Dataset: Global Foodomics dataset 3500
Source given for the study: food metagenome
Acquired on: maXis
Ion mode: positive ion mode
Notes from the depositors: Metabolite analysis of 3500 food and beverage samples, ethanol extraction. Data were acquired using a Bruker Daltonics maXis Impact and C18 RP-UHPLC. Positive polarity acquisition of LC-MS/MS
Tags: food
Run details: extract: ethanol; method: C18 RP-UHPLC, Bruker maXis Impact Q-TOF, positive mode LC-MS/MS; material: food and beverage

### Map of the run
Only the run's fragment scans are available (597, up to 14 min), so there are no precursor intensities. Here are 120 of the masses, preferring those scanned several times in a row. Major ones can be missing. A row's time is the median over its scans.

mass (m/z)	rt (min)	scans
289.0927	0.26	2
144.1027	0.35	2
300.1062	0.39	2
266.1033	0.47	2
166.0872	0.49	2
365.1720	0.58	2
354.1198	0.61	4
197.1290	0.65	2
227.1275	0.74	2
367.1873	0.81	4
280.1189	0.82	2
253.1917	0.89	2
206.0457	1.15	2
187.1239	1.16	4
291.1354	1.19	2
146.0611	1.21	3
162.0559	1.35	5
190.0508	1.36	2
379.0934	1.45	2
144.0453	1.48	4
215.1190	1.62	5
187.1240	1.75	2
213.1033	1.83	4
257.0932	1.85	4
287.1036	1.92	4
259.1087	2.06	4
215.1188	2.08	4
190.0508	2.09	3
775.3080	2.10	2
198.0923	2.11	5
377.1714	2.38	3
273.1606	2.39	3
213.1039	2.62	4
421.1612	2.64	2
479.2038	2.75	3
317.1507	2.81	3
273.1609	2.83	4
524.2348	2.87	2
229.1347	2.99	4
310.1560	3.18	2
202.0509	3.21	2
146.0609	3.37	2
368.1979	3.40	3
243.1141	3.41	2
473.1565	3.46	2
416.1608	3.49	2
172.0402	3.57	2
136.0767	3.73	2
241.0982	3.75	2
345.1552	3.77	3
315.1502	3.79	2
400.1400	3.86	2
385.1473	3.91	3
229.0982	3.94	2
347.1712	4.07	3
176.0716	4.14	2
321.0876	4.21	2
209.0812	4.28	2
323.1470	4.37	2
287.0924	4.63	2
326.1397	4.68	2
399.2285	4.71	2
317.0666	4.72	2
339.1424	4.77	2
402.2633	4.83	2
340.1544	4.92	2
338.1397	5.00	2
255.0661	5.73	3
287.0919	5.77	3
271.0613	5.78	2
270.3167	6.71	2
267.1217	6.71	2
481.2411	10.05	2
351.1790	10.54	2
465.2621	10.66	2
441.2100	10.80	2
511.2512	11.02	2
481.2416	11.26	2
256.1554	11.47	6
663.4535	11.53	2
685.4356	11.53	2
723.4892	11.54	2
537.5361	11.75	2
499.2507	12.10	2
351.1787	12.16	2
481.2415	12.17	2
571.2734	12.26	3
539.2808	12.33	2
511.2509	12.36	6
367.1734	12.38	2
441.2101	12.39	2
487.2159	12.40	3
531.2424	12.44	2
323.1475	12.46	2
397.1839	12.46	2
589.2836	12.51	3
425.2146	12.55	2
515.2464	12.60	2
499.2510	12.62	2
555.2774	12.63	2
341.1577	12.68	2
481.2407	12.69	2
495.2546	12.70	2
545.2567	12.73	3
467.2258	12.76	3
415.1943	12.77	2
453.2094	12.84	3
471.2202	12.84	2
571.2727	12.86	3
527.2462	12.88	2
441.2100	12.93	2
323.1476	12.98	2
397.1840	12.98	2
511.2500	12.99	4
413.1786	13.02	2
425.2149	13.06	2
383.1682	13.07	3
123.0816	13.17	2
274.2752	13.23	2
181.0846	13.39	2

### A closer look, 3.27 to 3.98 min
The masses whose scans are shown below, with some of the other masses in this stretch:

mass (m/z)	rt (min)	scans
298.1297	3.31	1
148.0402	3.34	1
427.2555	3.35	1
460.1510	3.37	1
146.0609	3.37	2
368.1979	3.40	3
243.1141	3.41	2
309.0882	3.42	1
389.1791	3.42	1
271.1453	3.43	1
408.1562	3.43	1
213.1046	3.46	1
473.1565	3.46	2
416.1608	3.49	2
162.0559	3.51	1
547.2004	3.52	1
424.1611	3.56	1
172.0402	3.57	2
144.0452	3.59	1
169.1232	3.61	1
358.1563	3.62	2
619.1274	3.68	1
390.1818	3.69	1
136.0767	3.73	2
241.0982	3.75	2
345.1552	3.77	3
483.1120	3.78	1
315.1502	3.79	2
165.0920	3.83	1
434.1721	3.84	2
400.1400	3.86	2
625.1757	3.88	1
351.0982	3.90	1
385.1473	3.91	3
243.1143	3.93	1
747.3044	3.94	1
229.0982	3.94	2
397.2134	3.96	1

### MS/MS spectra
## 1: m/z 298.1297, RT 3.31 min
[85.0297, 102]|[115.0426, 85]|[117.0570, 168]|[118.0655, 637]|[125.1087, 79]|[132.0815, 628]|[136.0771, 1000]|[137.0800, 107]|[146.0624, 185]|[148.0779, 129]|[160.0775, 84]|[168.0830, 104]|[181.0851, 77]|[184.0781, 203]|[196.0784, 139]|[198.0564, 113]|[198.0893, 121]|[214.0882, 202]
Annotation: Tentative composition C14H20NO6+.
Peak formulas, by exact mass:
85.0297: C4H5O2+
117.0570: C8H7N+•
118.0655: C8H8N+
132.0815: C9H10N+
136.0771: C8H10NO+
160.0775: C10H10NO+
168.0830: C12H10N+
184.0781: C12H10NO+
198.0564: C12H8NO2+
198.0893: C10H14O4+•
214.0882: C13H12NO2+

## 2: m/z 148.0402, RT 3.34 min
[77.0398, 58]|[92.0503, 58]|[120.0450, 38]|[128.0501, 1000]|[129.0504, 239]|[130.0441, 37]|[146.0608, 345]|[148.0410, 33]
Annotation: The ion is C8H6NO2+. Much of the strong signal is not assigned to this ion.

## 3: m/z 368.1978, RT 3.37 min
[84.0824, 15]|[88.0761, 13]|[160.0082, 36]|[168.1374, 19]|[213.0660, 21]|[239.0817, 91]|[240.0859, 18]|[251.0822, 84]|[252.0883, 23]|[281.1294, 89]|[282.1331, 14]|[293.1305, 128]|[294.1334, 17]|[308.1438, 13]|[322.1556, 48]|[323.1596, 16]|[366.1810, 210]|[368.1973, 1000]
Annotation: Tentative composition C21H26N3O3+. This scan alone may not settle the call.
Peak formulas, by exact mass:
84.0824: C5H10N+
88.0761: C4H10NO+
213.0660: C12H9N2O2+
239.0817: C14H11N2O2+
251.0822: C15H11N2O2+
281.1294: C17H17N2O2+ loss of C4H9NO
293.1305: C18H17N2O2+ loss of C3H9NO
322.1556: C19H20N3O2+ loss of C2H6O
368.1973: C21H26N3O3+ precursor

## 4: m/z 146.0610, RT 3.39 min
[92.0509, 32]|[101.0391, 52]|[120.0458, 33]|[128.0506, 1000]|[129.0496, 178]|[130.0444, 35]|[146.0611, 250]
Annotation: The ion is C9H8NO+. Class: Isoquinolines and derivatives.
Peak formulas, by exact mass:
101.0391: C8H5+ loss of CH3NO
128.0506: C9H6N+ loss of H2O
146.0611: C9H8NO+ precursor

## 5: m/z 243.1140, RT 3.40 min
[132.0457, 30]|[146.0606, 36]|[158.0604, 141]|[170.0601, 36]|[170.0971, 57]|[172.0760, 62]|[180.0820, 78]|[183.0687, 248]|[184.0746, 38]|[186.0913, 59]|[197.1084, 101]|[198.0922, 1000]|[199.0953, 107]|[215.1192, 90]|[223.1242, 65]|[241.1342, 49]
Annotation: The ion is C14H15N2O2+.
Peak formulas, by exact mass:
158.0604: C10H8NO+ loss of C4H7NO
170.0971: C12H12N+ loss of C2H3NO2
172.0760: C11H10NO+ loss of C3H5NO
180.0820: C13H10N+ loss of CH5NO2
183.0687: C12H9NO+•
197.1084: C13H13N2+ loss of CH2O2
198.0922: C13H12NO+ loss of CH3NO
215.1192: C13H15N2O+ loss of CO

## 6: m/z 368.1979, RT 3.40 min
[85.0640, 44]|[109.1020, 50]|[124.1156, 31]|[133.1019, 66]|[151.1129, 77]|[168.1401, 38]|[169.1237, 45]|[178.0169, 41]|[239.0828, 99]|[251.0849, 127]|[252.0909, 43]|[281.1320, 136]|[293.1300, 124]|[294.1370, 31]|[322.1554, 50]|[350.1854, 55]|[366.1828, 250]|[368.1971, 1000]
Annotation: Tentative composition C21H26N3O3+.
Peak formulas, by exact mass:
109.1020: C8H13+
133.1019: C10H13+
151.1129: C10H15O+
168.1401: C10H18NO+
169.1237: C10H17O2+
239.0828: C14H11N2O2+
251.0849: C15H11N2O2+
281.1320: C17H17N2O2+ loss of C4H9NO
293.1300: C18H17N2O2+ loss of C3H9NO
294.1370: C18H18N2O2+•
322.1554: C19H20N3O2+ loss of C2H6O
368.1971: C21H26N3O3+ precursor

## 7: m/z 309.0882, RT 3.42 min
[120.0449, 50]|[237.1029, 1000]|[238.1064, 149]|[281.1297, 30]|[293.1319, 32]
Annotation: Ranked ion formulas (unconfirmed): C17H13N2O4+, score 0.51. If right, neutral C17H12N2O4, [M+H]+. Under C17H13N2O4+: assigned product ions: 237.1029 C15H13N2O+, 120.0449 C7H6NO+.

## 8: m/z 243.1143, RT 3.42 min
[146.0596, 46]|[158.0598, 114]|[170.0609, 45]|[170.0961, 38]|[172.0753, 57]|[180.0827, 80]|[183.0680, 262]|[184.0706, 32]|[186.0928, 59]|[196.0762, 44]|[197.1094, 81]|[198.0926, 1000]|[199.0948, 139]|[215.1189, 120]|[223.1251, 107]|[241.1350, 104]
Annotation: Likely formula C14H14N2O2 ([M+H]+, ion C14H15N2O2+).
Peak formulas, by exact mass:
170.0609: C11H8NO+ loss of C3H7NO
180.0827: C13H10N+ loss of CH5NO2
183.0680: C12H9NO+•
186.0928: C12H12NO+ loss of C2H3NO
196.0762: C13H10NO+ loss of CH5NO
197.1094: C13H13N2+ loss of CH2O2
198.0926: C13H12NO+ loss of CH3NO
215.1189: C13H15N2O+ loss of CO

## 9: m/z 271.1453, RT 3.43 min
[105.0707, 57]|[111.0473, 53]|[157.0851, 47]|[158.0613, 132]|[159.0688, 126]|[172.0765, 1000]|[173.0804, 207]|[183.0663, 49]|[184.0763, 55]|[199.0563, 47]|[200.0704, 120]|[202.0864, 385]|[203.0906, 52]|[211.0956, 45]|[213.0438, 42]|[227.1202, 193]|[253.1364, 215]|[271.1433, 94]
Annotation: Likely formula C16H18N2O2 ([M+H]+, ion C16H19N2O2+).
Peak formulas, by exact mass:
105.0707: C8H9+
158.0613: C10H8NO+
159.0688: C10H9NO+•
172.0765: C11H10NO+ loss of C5H9NO
184.0763: C12H10NO+ loss of C4H9NO
202.0864: C12H12NO2+ loss of C4H7N
227.1202: C14H15N2O+ loss of C2H4O
253.1364: C16H17N2O+ loss of H2O
271.1433: C16H19N2O2+ precursor

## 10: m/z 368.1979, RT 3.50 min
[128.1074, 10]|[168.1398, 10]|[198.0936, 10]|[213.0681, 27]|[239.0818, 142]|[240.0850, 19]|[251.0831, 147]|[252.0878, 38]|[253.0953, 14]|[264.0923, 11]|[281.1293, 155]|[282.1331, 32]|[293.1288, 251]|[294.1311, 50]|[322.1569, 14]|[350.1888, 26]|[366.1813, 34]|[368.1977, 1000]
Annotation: Tentative composition C21H26N3O3+. This scan alone may not settle the call.
Peak formulas, by exact mass:
213.0681: C12H9N2O2+
239.0818: C14H11N2O2+
251.0831: C15H11N2O2+
281.1293: C17H17N2O2+ loss of C4H9NO
293.1288: C18H17N2O2+ loss of C3H9NO
322.1569: C19H20N3O2+ loss of C2H6O
350.1888: C21H24N3O2+ loss of H2O
368.1977: C21H26N3O3+ precursor

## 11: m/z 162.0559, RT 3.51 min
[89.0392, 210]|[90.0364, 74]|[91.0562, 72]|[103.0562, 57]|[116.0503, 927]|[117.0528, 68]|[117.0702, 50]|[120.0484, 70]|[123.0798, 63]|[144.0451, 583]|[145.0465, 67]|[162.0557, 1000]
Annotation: Likely formula C9H7NO2 ([M+H]+, ion C9H8NO2+). Class: Quinolines and derivatives.
Peak formulas, by exact mass:
89.0392: C7H5+ loss of C2H3NO2
116.0503: C8H6N+ loss of CH2O2
144.0451: C9H6NO+ loss of H2O
162.0557: C9H8NO2+ precursor

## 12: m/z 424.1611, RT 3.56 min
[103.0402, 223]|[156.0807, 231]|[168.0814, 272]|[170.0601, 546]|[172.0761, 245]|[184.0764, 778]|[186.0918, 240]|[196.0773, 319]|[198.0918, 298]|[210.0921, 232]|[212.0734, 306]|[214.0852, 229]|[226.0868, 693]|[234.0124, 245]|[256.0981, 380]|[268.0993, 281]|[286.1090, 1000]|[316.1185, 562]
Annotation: Low-mass fragments fit 103.0402 C4H7O3+.

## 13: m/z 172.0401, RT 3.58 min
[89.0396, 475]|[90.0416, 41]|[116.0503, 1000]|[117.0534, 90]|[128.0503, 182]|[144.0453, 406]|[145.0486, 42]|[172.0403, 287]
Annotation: The ion is C10H6NO2+.
Peak formulas, by exact mass:
89.0396: C7H5+ loss of C3HNO2
116.0503: C8H6N+ loss of C2O2
128.0503: C9H6N+ loss of CO2
144.0453: C9H6NO+ loss of CO
172.0403: C10H6NO2+ precursor

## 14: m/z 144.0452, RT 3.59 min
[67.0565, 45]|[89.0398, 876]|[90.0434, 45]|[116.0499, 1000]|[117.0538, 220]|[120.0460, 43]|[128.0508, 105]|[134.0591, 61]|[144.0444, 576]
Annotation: The ion is C9H6NO+.
Peak formulas, by exact mass:
89.0398: C7H5+ loss of C2HNO
116.0499: C8H6N+ loss of CO
144.0444: C9H6NO+ precursor

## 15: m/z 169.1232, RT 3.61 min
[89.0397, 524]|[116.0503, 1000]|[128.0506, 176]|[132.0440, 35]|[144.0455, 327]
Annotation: Likely formula C10H16O2 ([M+H]+, ion C10H17O2+). Much of the strong signal is not assigned to this ion.

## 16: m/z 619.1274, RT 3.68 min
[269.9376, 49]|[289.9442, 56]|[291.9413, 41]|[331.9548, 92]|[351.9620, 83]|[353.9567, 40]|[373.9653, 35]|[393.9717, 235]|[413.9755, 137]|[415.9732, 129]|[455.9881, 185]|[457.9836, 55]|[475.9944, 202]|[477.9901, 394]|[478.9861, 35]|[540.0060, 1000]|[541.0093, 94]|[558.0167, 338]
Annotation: Reads as inorganic or metal-containing ion.

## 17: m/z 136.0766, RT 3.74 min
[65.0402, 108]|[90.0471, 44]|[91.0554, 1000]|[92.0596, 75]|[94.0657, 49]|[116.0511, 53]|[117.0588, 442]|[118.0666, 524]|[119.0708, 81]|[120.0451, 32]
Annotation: The ion is C8H10NO+. Class: Organooxygen compounds.
Peak formulas, by exact mass:
91.0554: C7H7+ loss of CH3NO
94.0657: C6H8N+ loss of C2H2O
117.0588: C8H7N+•
118.0666: C8H8N+ loss of H2O

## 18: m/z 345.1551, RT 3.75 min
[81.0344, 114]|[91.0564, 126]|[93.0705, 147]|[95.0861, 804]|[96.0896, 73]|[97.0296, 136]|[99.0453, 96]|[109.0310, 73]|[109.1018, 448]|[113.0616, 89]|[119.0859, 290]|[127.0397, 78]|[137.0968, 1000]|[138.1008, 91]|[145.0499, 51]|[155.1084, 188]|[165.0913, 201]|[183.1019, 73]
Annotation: Likely formula C16H24O8 ([M+H]+, ion C16H25O8+).
Peak formulas, by exact mass:
81.0344: C5H5O+
93.0705: C7H9+
95.0861: C7H11+
97.0296: C5H5O2+
99.0453: C5H7O2+
109.1018: C8H13+
119.0859: C9H11+
127.0397: C6H7O3+
137.0968: C9H13O+
145.0499: C6H9O4+
155.1084: C9H15O2+
165.0913: C10H13O2+
183.1019: C10H15O3+

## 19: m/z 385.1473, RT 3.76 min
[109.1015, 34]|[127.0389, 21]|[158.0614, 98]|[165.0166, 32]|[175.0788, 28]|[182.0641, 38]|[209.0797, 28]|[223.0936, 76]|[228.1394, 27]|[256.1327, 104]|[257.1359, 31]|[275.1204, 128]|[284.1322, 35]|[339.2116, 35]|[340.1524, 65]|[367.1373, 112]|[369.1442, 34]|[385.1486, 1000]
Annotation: Tentative composition C16H26NaO9+. This scan alone may not settle the call.

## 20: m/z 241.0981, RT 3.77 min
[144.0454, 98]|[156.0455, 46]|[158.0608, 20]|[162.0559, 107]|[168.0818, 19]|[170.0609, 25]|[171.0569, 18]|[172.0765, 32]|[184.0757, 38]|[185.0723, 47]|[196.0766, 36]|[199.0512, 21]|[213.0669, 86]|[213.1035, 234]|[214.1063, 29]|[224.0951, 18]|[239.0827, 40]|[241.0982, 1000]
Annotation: The ion is C14H13N2O2+.
Peak formulas, by exact mass:
144.0454: C9H6NO+ loss of C5H7NO
156.0455: C10H6NO+ loss of C4H7NO
158.0608: C10H8NO+ loss of C4H5NO
162.0559: C9H8NO2+ loss of C5H5N
168.0818: C12H10N+ loss of C2H3NO2
170.0609: C11H8NO+ loss of C3H5NO
171.0569: C10H7N2O+ loss of C4H6O
172.0765: C11H10NO+ loss of C3H3NO
184.0757: C12H10NO+ loss of C2H3NO
185.0723: C11H9N2O+ loss of C3H4O
196.0766: C13H10NO+ loss of CH3NO
199.0512: C11H7N2O2+ loss of C3H6
213.0669: C12H9N2O2+ loss of C2H4
213.1035: C13H13N2O+ loss of CO
241.0982: C14H13N2O2+ precursor

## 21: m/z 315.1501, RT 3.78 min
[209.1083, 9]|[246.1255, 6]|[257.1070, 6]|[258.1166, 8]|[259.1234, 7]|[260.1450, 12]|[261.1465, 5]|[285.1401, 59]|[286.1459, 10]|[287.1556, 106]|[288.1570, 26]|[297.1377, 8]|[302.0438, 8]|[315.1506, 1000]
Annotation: The ion is C21H19N2O+.
Peak formulas, by exact mass:
209.1083: C14H13N2+
259.1234: C18H15N2+ loss of C3H4O
260.1450: C19H18N+ loss of C2HNO
285.1401: C20H17N2+ loss of CH2O
287.1556: C20H19N2+ loss of CO
315.1506: C21H19N2O+ precursor

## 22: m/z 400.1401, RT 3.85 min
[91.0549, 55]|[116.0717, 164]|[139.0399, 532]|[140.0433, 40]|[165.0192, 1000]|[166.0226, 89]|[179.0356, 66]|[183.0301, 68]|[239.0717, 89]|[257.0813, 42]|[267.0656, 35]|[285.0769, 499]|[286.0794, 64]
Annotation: Likely formula C21H21NO7 ([M+H]+, ion C21H22NO7+). Class: Flavonoids.
Peak formulas, by exact mass:
91.0549: C7H7+
116.0717: C5H10NO2+
139.0399: C7H7O3+
165.0192: C8H5O4+
179.0356: C9H7O4+
183.0301: C8H7O5+
239.0717: C15H11O3+
257.0813: C15H13O4+
285.0769: C16H13O5+

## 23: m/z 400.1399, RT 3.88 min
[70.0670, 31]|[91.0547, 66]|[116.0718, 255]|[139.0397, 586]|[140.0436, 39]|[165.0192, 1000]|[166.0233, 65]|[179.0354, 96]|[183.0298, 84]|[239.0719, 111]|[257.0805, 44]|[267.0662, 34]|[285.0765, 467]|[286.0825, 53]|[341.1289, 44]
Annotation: Likely formula C21H21NO7 ([M+H]+, ion C21H22NO7+). Class: Flavonoids.
Peak formulas, by exact mass:
91.0547: C7H7+
116.0718: C5H10NO2+
139.0397: C7H7O3+
165.0192: C8H5O4+
179.0354: C9H7O4+
183.0298: C8H7O5+
239.0719: C15H11O3+
285.0765: C16H13O5+

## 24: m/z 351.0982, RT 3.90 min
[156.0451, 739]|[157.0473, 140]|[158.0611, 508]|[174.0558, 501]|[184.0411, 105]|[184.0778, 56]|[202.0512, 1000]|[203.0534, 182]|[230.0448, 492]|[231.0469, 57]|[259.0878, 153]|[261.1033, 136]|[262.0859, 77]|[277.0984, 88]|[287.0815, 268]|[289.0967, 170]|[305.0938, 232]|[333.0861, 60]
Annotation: Likely formula C19H14N2O5 ([M+H]+, ion C19H15N2O5+).
Peak formulas, by exact mass:
156.0451: C10H6NO+
158.0611: C10H8NO+
174.0558: C10H8NO2+
184.0411: C11H6NO2+
184.0778: C12H10NO+
202.0512: C11H8NO3+
230.0448: C12H8NO4+
259.0878: C17H11N2O+ loss of C2H4O4
261.1033: C17H13N2O+ loss of C2H2O4
277.0984: C17H13N2O2+ loss of C2H2O3
305.0938: C18H13N2O3+ loss of CH2O2

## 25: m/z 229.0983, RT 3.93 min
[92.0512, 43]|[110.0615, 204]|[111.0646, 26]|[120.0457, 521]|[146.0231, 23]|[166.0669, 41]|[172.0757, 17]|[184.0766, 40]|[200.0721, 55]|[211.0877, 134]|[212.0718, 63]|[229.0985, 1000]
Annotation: Likely formula C13H12N2O2 ([M+H]+, ion C13H13N2O2+).
Peak formulas, by exact mass:
92.0512: C6H6N+
110.0615: C6H8NO+
120.0457: C7H6NO+
166.0669: C12H8N+ loss of CH5NO2
184.0766: C12H10NO+ loss of CH3NO
200.0721: C12H10NO2+ loss of CH3N
211.0877: C13H11N2O+ loss of H2O
212.0718: C13H10NO2+ loss of NH3
229.0985: C13H13N2O2+ precursor

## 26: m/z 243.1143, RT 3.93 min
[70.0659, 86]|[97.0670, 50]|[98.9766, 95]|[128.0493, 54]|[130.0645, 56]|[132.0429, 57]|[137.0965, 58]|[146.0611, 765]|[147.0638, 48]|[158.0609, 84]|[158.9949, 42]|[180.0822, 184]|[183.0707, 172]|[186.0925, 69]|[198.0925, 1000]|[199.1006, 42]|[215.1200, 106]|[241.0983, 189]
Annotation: Likely formula C14H14N2O2 ([M+H]+, ion C14H15N2O2+).
Peak formulas, by exact mass:
70.0659: C4H8N+
128.0493: C9H6N+
146.0611: C9H8NO+ loss of C5H7NO
158.0609: C10H8NO+ loss of C4H7NO
180.0822: C13H10N+ loss of CH5NO2
186.0925: C12H12NO+ loss of C2H3NO
198.0925: C13H12NO+ loss of CH3NO
215.1200: C13H15N2O+ loss of CO

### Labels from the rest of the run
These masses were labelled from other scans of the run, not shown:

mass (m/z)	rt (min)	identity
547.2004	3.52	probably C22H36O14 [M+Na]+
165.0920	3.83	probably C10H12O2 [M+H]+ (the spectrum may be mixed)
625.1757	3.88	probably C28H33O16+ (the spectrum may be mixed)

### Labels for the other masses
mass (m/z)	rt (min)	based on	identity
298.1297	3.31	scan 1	tentatively C14H20NO6+
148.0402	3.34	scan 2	probably C8H6NO2+ (the spectrum may be mixed)
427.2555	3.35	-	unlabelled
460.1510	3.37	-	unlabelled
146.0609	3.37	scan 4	C9H8NO+
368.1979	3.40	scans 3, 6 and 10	tentatively C21H26N3O3+
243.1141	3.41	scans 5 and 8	probably C14H14N2O2 [M+H]+
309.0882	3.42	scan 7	unlabelled
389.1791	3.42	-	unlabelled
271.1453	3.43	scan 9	probably C16H18N2O2 [M+H]+
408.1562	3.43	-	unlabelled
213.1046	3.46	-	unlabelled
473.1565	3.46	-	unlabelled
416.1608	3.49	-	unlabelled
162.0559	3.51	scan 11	probably C9H7NO2 [M+H]+
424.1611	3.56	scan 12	unlabelled
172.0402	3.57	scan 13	C10H6NO2+
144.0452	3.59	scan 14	C9H6NO+
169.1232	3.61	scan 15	probably C10H16O2 [M+H]+ (the spectrum may be mixed)
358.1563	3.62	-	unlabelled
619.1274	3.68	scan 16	probably an inorganic or metal-containing ion
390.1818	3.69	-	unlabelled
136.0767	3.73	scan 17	C8H10NO+
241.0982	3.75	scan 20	C14H13N2O2+
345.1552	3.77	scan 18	probably C16H24O8 [M+H]+
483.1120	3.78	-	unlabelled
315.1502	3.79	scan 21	C21H19N2O+
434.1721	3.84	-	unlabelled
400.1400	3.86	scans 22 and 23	probably C21H21NO7 [M+H]+
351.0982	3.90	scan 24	probably C19H14N2O5 [M+H]+
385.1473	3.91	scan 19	tentatively C16H26NaO9+
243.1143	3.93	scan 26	probably C14H14N2O2 [M+H]+
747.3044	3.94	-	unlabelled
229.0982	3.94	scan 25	probably C13H12N2O2 [M+H]+
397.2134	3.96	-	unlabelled